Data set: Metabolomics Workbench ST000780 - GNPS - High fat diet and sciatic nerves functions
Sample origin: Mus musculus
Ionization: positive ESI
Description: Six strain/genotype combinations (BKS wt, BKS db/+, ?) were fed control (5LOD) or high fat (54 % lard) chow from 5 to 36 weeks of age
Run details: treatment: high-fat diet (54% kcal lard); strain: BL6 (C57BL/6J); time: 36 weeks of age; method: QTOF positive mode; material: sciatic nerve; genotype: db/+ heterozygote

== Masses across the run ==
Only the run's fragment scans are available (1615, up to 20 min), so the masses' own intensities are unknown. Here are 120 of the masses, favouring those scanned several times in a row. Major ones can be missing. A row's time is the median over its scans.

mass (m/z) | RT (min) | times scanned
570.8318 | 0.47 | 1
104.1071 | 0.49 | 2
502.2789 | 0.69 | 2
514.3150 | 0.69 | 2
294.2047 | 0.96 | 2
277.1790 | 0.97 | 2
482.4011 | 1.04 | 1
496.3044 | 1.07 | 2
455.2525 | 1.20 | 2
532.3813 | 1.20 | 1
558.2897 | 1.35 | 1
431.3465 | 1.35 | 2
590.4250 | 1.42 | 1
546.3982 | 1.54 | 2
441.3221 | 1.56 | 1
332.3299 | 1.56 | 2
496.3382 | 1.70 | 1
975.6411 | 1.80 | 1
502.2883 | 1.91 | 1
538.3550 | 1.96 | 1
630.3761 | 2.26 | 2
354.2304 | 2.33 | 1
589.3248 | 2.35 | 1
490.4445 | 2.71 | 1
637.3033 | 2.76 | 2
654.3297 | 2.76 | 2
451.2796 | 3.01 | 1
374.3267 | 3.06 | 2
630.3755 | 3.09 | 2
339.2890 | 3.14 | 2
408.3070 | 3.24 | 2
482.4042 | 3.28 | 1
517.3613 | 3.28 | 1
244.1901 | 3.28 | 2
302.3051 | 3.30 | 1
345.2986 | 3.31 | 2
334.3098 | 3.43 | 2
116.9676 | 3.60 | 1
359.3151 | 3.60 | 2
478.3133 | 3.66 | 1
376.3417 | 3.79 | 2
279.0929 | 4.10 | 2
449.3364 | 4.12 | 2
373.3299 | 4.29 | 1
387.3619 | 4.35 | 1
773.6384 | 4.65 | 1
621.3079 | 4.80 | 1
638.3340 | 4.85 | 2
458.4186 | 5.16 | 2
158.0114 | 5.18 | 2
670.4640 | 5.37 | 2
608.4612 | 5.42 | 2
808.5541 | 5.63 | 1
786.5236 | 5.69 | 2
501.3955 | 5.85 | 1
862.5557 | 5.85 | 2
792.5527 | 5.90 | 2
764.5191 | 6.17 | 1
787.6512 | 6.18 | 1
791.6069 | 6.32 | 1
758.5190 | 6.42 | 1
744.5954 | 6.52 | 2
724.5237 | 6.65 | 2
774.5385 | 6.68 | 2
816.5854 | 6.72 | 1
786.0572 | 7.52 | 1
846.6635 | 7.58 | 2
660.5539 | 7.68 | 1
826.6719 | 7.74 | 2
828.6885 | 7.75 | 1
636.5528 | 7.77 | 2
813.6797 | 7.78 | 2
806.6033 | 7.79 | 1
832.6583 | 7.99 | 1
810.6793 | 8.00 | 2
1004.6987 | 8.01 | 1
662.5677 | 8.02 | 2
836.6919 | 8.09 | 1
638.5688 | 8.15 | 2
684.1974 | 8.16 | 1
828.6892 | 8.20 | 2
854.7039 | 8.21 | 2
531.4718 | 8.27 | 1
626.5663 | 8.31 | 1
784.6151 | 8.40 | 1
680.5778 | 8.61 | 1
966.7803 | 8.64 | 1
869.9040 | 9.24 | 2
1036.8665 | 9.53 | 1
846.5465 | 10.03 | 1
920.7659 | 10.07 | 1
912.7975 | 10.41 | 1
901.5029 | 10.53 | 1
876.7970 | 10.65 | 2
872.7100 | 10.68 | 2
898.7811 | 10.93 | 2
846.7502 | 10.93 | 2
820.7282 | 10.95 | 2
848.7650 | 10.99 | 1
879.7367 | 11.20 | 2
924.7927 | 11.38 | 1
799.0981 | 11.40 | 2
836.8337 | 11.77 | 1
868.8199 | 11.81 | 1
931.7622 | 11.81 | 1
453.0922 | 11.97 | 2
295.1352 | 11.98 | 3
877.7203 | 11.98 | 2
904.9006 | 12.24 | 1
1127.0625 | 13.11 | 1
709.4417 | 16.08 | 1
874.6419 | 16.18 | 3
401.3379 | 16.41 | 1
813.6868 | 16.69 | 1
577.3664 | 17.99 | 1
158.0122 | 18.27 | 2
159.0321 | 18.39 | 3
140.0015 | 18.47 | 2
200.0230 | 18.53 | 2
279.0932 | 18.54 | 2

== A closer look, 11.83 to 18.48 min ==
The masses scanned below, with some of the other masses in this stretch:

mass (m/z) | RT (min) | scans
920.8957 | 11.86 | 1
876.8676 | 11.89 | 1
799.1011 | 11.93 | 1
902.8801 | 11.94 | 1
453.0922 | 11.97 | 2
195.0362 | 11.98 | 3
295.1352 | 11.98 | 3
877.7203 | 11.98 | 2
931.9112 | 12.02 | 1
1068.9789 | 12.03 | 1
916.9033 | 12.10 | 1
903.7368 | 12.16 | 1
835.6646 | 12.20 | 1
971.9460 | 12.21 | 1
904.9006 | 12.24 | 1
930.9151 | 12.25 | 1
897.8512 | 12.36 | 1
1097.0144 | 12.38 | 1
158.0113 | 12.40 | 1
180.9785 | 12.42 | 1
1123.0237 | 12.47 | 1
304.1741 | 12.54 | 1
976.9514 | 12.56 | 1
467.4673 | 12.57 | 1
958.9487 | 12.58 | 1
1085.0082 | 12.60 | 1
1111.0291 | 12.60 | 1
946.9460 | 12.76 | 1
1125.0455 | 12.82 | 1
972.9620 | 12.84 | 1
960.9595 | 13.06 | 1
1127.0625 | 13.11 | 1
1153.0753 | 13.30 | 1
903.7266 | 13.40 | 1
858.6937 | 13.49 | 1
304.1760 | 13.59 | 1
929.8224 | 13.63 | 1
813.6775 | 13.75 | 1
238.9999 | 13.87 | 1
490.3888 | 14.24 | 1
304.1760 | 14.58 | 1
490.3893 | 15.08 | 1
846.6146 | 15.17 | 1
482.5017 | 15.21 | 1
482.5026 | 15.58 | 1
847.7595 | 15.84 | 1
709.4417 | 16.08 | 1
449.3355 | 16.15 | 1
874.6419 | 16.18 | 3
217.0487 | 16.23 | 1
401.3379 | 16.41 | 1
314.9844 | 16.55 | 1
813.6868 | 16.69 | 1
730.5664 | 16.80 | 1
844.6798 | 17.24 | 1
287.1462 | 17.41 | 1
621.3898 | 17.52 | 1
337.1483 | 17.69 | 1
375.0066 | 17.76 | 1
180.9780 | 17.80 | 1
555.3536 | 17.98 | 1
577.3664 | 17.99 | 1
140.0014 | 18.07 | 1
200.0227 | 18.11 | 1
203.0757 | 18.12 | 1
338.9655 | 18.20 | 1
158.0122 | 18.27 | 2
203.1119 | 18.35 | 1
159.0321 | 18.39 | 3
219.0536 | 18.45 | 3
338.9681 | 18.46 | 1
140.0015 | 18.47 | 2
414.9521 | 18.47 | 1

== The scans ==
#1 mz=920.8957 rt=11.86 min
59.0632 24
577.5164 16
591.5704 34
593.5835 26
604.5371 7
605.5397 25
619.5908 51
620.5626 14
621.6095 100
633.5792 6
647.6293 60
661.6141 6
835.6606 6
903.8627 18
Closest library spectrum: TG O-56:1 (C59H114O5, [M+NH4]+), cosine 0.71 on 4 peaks; too weak to name it.

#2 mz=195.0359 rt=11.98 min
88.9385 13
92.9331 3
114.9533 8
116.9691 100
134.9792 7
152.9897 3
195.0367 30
Reads as inorganic or metal-containing ion.

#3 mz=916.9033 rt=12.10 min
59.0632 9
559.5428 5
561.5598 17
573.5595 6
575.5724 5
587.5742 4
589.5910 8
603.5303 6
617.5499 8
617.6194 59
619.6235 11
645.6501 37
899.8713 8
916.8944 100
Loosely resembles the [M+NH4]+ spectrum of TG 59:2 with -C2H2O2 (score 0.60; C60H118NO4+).

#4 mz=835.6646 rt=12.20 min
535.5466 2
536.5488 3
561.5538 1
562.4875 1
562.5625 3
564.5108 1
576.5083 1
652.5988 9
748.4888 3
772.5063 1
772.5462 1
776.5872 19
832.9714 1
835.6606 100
Ion formula probably C47H93N2NaO6P+. A better scan would help confirm this.

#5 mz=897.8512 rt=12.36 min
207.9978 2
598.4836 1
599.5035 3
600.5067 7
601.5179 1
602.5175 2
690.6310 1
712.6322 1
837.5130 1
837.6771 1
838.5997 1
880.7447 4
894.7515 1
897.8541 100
Ion formula probably C55H113N2O6+. This ion alone may not settle the call.

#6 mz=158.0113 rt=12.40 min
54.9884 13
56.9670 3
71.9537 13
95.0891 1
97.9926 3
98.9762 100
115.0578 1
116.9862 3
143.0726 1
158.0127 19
Reads as inorganic or metal-containing ion.

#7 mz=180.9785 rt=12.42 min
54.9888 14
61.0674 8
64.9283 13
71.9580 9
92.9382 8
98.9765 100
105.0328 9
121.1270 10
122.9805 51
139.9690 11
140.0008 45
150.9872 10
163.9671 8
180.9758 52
Reads as inorganic or metal-containing ion.

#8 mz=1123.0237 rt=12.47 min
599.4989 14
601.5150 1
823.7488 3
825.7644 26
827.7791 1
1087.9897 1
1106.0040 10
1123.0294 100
Ion formula probably C73H136NO6+.
Annotated peaks: 823.7488 C55H99O4+ | 825.7644 C55H101O4+ | 1106.0040 C73H133O6+ (loss of NH3) | 1123.0294 precursor

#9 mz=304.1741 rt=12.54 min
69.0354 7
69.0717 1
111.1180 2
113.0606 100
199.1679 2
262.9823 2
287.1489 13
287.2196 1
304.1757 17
[M+NH4]+ of C14H22O6; a weak lead is C=C(C)C(=O)OCCOCCOCCOC(=O)C(=C)C or something close to it. Class: Carboxylic acids and derivatives.
Annotated peaks: 113.0606 C6H9O2+ | 287.1489 C14H23O6+ (loss of NH3) | 304.1757 precursor
Candidates for C14H22O6 [M+NH4]+, with the chance of each: C=C(C)C(=O)OCCOCCOCCOC(=O)C(=C)C (0.47) | something else (0.53)

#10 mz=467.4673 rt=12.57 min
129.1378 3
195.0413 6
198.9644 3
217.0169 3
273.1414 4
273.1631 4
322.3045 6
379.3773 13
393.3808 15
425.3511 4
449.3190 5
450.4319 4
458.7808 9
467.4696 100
Ion formula probably C28H59N4O+.

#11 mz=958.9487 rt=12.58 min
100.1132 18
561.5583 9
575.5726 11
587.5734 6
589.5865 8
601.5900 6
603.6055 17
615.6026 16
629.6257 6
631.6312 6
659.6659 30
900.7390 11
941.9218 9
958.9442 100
Ion formula probably C63H124NO4+. This ion alone may not settle the call.
Annotated peaks: 100.1132 C6H14N+ | 561.5583 C38H73O2+ | 575.5726 C39H75O2+ | 587.5734 C40H75O2+ | 601.5900 C41H77O2+ | 603.6055 C41H79O2+ | 629.6257 C43H81O2+ | 659.6659 C45H87O2+ | 941.9218 C63H121O4+ (loss of NH3) | 958.9442 precursor

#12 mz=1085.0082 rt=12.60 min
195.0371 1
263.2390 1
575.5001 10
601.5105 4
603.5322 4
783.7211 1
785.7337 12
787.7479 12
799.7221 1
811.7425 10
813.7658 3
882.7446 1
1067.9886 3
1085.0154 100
Ion formula probably C70H134NO6+.
Annotated peaks: 263.2390 C18H31O+ | 601.5105 C38H67NO4+• | 603.5322 C39H71O4+ | 783.7211 C52H95O4+ | 785.7337 C52H97O4+ | 787.7479 C51H97NO4+• | 799.7221 C52H95O5+ | 811.7425 C53H97NO4+• | 813.7658 C54H101O4+ | 1067.9886 C70H131O6+ (loss of NH3) | 1085.0154 precursor

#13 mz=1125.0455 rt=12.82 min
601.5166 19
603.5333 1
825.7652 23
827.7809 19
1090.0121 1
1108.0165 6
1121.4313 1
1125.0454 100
Ion formula probably C73H138NO6+.
Annotated peaks: 825.7652 C55H101O4+ | 827.7809 C55H103O4+ | 1125.0454 precursor

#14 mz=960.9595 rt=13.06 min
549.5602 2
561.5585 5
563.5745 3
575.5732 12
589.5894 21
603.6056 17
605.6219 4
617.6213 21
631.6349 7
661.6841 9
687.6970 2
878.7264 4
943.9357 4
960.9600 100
Neutral losses: NH3 to 943.9357.

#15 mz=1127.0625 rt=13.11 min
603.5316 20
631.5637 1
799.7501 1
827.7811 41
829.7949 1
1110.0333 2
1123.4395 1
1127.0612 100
Ion formula probably C73H140NO6+.
Annotated peaks: 827.7811 C55H103O4+ | 1127.0612 precursor

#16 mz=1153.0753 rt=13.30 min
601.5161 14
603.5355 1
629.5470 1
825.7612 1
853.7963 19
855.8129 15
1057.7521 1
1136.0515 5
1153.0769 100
Ion formula probably C75H142NO6+.
Annotated peaks: 853.7963 C57H105O4+ | 855.8129 C57H107O4+ | 1136.0515 C75H139O6+ (loss of NH3) | 1153.0769 precursor

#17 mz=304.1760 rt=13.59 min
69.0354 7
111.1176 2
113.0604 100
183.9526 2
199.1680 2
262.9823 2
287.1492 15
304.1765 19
[M+NH4]+ of C14H22O6; a weak lead is C=C(C)C(=O)OCCOCCOCCOC(=O)C(=C)C or something close to it. Class: Carboxylic acids and derivatives.
Annotated peaks: 113.0604 C6H9O2+ | 287.1492 C14H23O6+ (loss of NH3) | 304.1765 precursor
Candidates for C14H22O6 [M+NH4]+, with the chance of each: C=C(C)C(=O)OCCOCCOCCOC(=O)C(=C)C (0.47) | something else (0.53)

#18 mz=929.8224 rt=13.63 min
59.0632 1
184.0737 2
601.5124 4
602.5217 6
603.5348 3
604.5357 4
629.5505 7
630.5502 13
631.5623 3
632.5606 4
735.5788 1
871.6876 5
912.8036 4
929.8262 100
Neutral losses: NH3 to 912.8036. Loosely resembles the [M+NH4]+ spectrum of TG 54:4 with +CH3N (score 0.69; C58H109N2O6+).

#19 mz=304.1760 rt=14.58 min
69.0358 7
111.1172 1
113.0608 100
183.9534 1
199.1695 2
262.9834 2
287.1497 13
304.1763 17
[M+NH4]+ of C14H22O6; a weak lead is C=C(C)C(=O)OCCOCCOCCOC(=O)C(=C)C or something close to it. Class: Carboxylic acids and derivatives.
Annotated peaks: 113.0608 C6H9O2+ | 287.1497 C14H23O6+ (loss of NH3) | 304.1763 precursor
Candidates for C14H22O6 [M+NH4]+, with the chance of each: C=C(C)C(=O)OCCOCCOCCOC(=O)C(=C)C (0.47) | something else (0.53)

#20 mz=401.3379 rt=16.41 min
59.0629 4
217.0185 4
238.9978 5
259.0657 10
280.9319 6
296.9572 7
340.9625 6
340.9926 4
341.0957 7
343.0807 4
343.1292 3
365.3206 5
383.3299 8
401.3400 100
Neutral losses: H2O to 383.3299, 2 H2O to 365.3206.

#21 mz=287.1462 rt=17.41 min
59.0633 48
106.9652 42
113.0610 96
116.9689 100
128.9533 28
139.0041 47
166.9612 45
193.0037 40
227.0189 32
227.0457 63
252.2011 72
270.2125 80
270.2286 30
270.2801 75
Unknown.

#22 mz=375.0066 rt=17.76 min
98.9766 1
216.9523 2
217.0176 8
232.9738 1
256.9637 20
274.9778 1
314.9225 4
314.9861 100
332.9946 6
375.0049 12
Reads as inorganic or metal-containing ion.

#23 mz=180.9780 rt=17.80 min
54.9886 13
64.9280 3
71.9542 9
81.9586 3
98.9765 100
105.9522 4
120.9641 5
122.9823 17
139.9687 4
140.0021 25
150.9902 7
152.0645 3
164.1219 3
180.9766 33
Reads as inorganic or metal-containing ion.

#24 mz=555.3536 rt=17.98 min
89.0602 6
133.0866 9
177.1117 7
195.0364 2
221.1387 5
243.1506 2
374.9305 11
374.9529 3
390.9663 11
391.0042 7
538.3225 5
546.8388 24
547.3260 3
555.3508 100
By mass alone: 133.0866 C6H13O3+, 89.0602 C4H9O2+. Commonly read as 133.0866 (polyethylene glycol unit), 89.0602 (polyethylene glycol unit), though other structures fit.

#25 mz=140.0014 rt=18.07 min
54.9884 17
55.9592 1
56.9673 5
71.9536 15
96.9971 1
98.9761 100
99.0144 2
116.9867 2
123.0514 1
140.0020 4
Reads as inorganic or metal-containing ion.

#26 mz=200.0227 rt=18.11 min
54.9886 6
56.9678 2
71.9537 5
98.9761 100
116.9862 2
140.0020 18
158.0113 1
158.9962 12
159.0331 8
Reads as calcium adduct ion (CaC6H10NO4+).

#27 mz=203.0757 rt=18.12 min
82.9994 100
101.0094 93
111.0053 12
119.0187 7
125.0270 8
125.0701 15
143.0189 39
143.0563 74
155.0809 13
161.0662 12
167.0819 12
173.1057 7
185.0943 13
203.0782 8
Neutral losses: C2H2O to 161.0662, C2H4O2 to 143.0563.

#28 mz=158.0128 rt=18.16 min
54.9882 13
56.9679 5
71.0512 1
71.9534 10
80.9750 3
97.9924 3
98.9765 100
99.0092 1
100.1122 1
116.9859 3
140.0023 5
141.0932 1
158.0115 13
Reads as inorganic or metal-containing ion.

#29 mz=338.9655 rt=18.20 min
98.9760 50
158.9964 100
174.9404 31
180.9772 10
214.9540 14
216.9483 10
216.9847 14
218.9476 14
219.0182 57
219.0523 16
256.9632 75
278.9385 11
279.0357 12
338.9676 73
Reads as inorganic or metal-containing ion.

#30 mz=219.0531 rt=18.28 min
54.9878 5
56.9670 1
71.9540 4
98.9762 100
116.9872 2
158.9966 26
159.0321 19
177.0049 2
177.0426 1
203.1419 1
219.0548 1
Reads as metal adduct ion.

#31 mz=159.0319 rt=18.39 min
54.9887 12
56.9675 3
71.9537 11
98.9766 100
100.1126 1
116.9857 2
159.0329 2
Reads as inorganic or metal-containing ion.

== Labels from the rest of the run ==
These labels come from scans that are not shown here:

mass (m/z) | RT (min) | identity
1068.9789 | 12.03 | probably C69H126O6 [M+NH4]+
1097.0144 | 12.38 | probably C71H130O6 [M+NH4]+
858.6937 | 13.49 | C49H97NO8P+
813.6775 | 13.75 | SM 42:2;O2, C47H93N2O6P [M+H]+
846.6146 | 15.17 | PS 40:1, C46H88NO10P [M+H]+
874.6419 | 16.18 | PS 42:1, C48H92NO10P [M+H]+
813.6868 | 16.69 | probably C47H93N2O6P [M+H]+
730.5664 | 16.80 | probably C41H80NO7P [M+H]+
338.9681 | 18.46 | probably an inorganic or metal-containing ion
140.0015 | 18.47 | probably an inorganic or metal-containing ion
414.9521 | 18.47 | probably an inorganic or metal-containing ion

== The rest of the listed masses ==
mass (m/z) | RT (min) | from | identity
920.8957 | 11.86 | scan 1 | unlabelled
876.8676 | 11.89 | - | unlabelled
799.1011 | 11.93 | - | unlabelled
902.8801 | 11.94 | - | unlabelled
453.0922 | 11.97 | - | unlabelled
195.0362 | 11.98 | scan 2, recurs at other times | probably an inorganic or metal-containing ion (perhaps background, or a peak's tail)
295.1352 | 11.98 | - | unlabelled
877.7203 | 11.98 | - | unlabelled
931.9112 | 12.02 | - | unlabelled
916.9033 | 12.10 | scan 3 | unlabelled
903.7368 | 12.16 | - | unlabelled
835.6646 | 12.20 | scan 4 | tentatively C47H93N2NaO6P+
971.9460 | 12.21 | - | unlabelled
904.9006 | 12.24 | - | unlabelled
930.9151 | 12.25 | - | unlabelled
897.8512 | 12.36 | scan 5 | tentatively C55H113N2O6+
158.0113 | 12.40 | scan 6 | probably an inorganic or metal-containing ion
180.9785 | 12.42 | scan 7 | probably an inorganic or metal-containing ion
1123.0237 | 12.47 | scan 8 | tentatively C73H136NO6+
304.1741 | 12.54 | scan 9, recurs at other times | tentatively C=C(C)C(=O)OCCOCCOCCOC(=O)C(=C)C or an isomer, C14H22O6 [M+NH4]+, usually a lab contaminant (perhaps background, or a peak's tail)
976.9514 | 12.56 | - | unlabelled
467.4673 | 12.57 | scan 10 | tentatively C28H59N4O+
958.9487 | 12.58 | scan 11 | tentatively C63H124NO4+
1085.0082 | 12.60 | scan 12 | tentatively C70H134NO6+
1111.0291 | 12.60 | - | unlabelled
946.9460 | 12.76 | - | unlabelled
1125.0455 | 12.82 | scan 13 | tentatively C73H138NO6+
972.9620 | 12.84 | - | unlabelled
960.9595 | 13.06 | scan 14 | unlabelled
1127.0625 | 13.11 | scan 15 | tentatively C73H140NO6+
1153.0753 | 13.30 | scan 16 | tentatively C75H142NO6+
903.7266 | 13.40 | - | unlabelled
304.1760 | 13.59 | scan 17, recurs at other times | tentatively C=C(C)C(=O)OCCOCCOCCOC(=O)C(=C)C or an isomer, C14H22O6 [M+NH4]+, usually a lab contaminant (perhaps background, or a peak's tail)
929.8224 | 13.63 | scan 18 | unlabelled
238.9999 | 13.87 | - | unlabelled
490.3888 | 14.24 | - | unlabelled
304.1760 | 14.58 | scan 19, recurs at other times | tentatively C=C(C)C(=O)OCCOCCOCCOC(=O)C(=C)C or an isomer, C14H22O6 [M+NH4]+, usually a lab contaminant (perhaps background, or a peak's tail)
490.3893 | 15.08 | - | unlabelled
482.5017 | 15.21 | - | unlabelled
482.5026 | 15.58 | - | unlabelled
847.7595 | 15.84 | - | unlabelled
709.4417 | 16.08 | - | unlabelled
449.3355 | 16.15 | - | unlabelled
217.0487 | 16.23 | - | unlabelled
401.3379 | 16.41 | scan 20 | unlabelled
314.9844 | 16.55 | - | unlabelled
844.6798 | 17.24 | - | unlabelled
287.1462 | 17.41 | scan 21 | unlabelled
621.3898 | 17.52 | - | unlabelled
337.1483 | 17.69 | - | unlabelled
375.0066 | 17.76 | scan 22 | probably an inorganic or metal-containing ion
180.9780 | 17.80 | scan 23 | probably an inorganic or metal-containing ion
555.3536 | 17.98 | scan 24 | unlabelled
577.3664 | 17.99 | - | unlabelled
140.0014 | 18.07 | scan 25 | probably an inorganic or metal-containing ion
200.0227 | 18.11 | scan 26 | probably a calcium adduct ion
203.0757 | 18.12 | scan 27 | unlabelled
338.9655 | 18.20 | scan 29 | probably an inorganic or metal-containing ion
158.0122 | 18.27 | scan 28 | probably an inorganic or metal-containing ion
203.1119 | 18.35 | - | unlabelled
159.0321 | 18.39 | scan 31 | probably an inorganic or metal-containing ion
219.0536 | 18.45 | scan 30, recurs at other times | probably a metal adduct ion (perhaps background, or a peak's tail)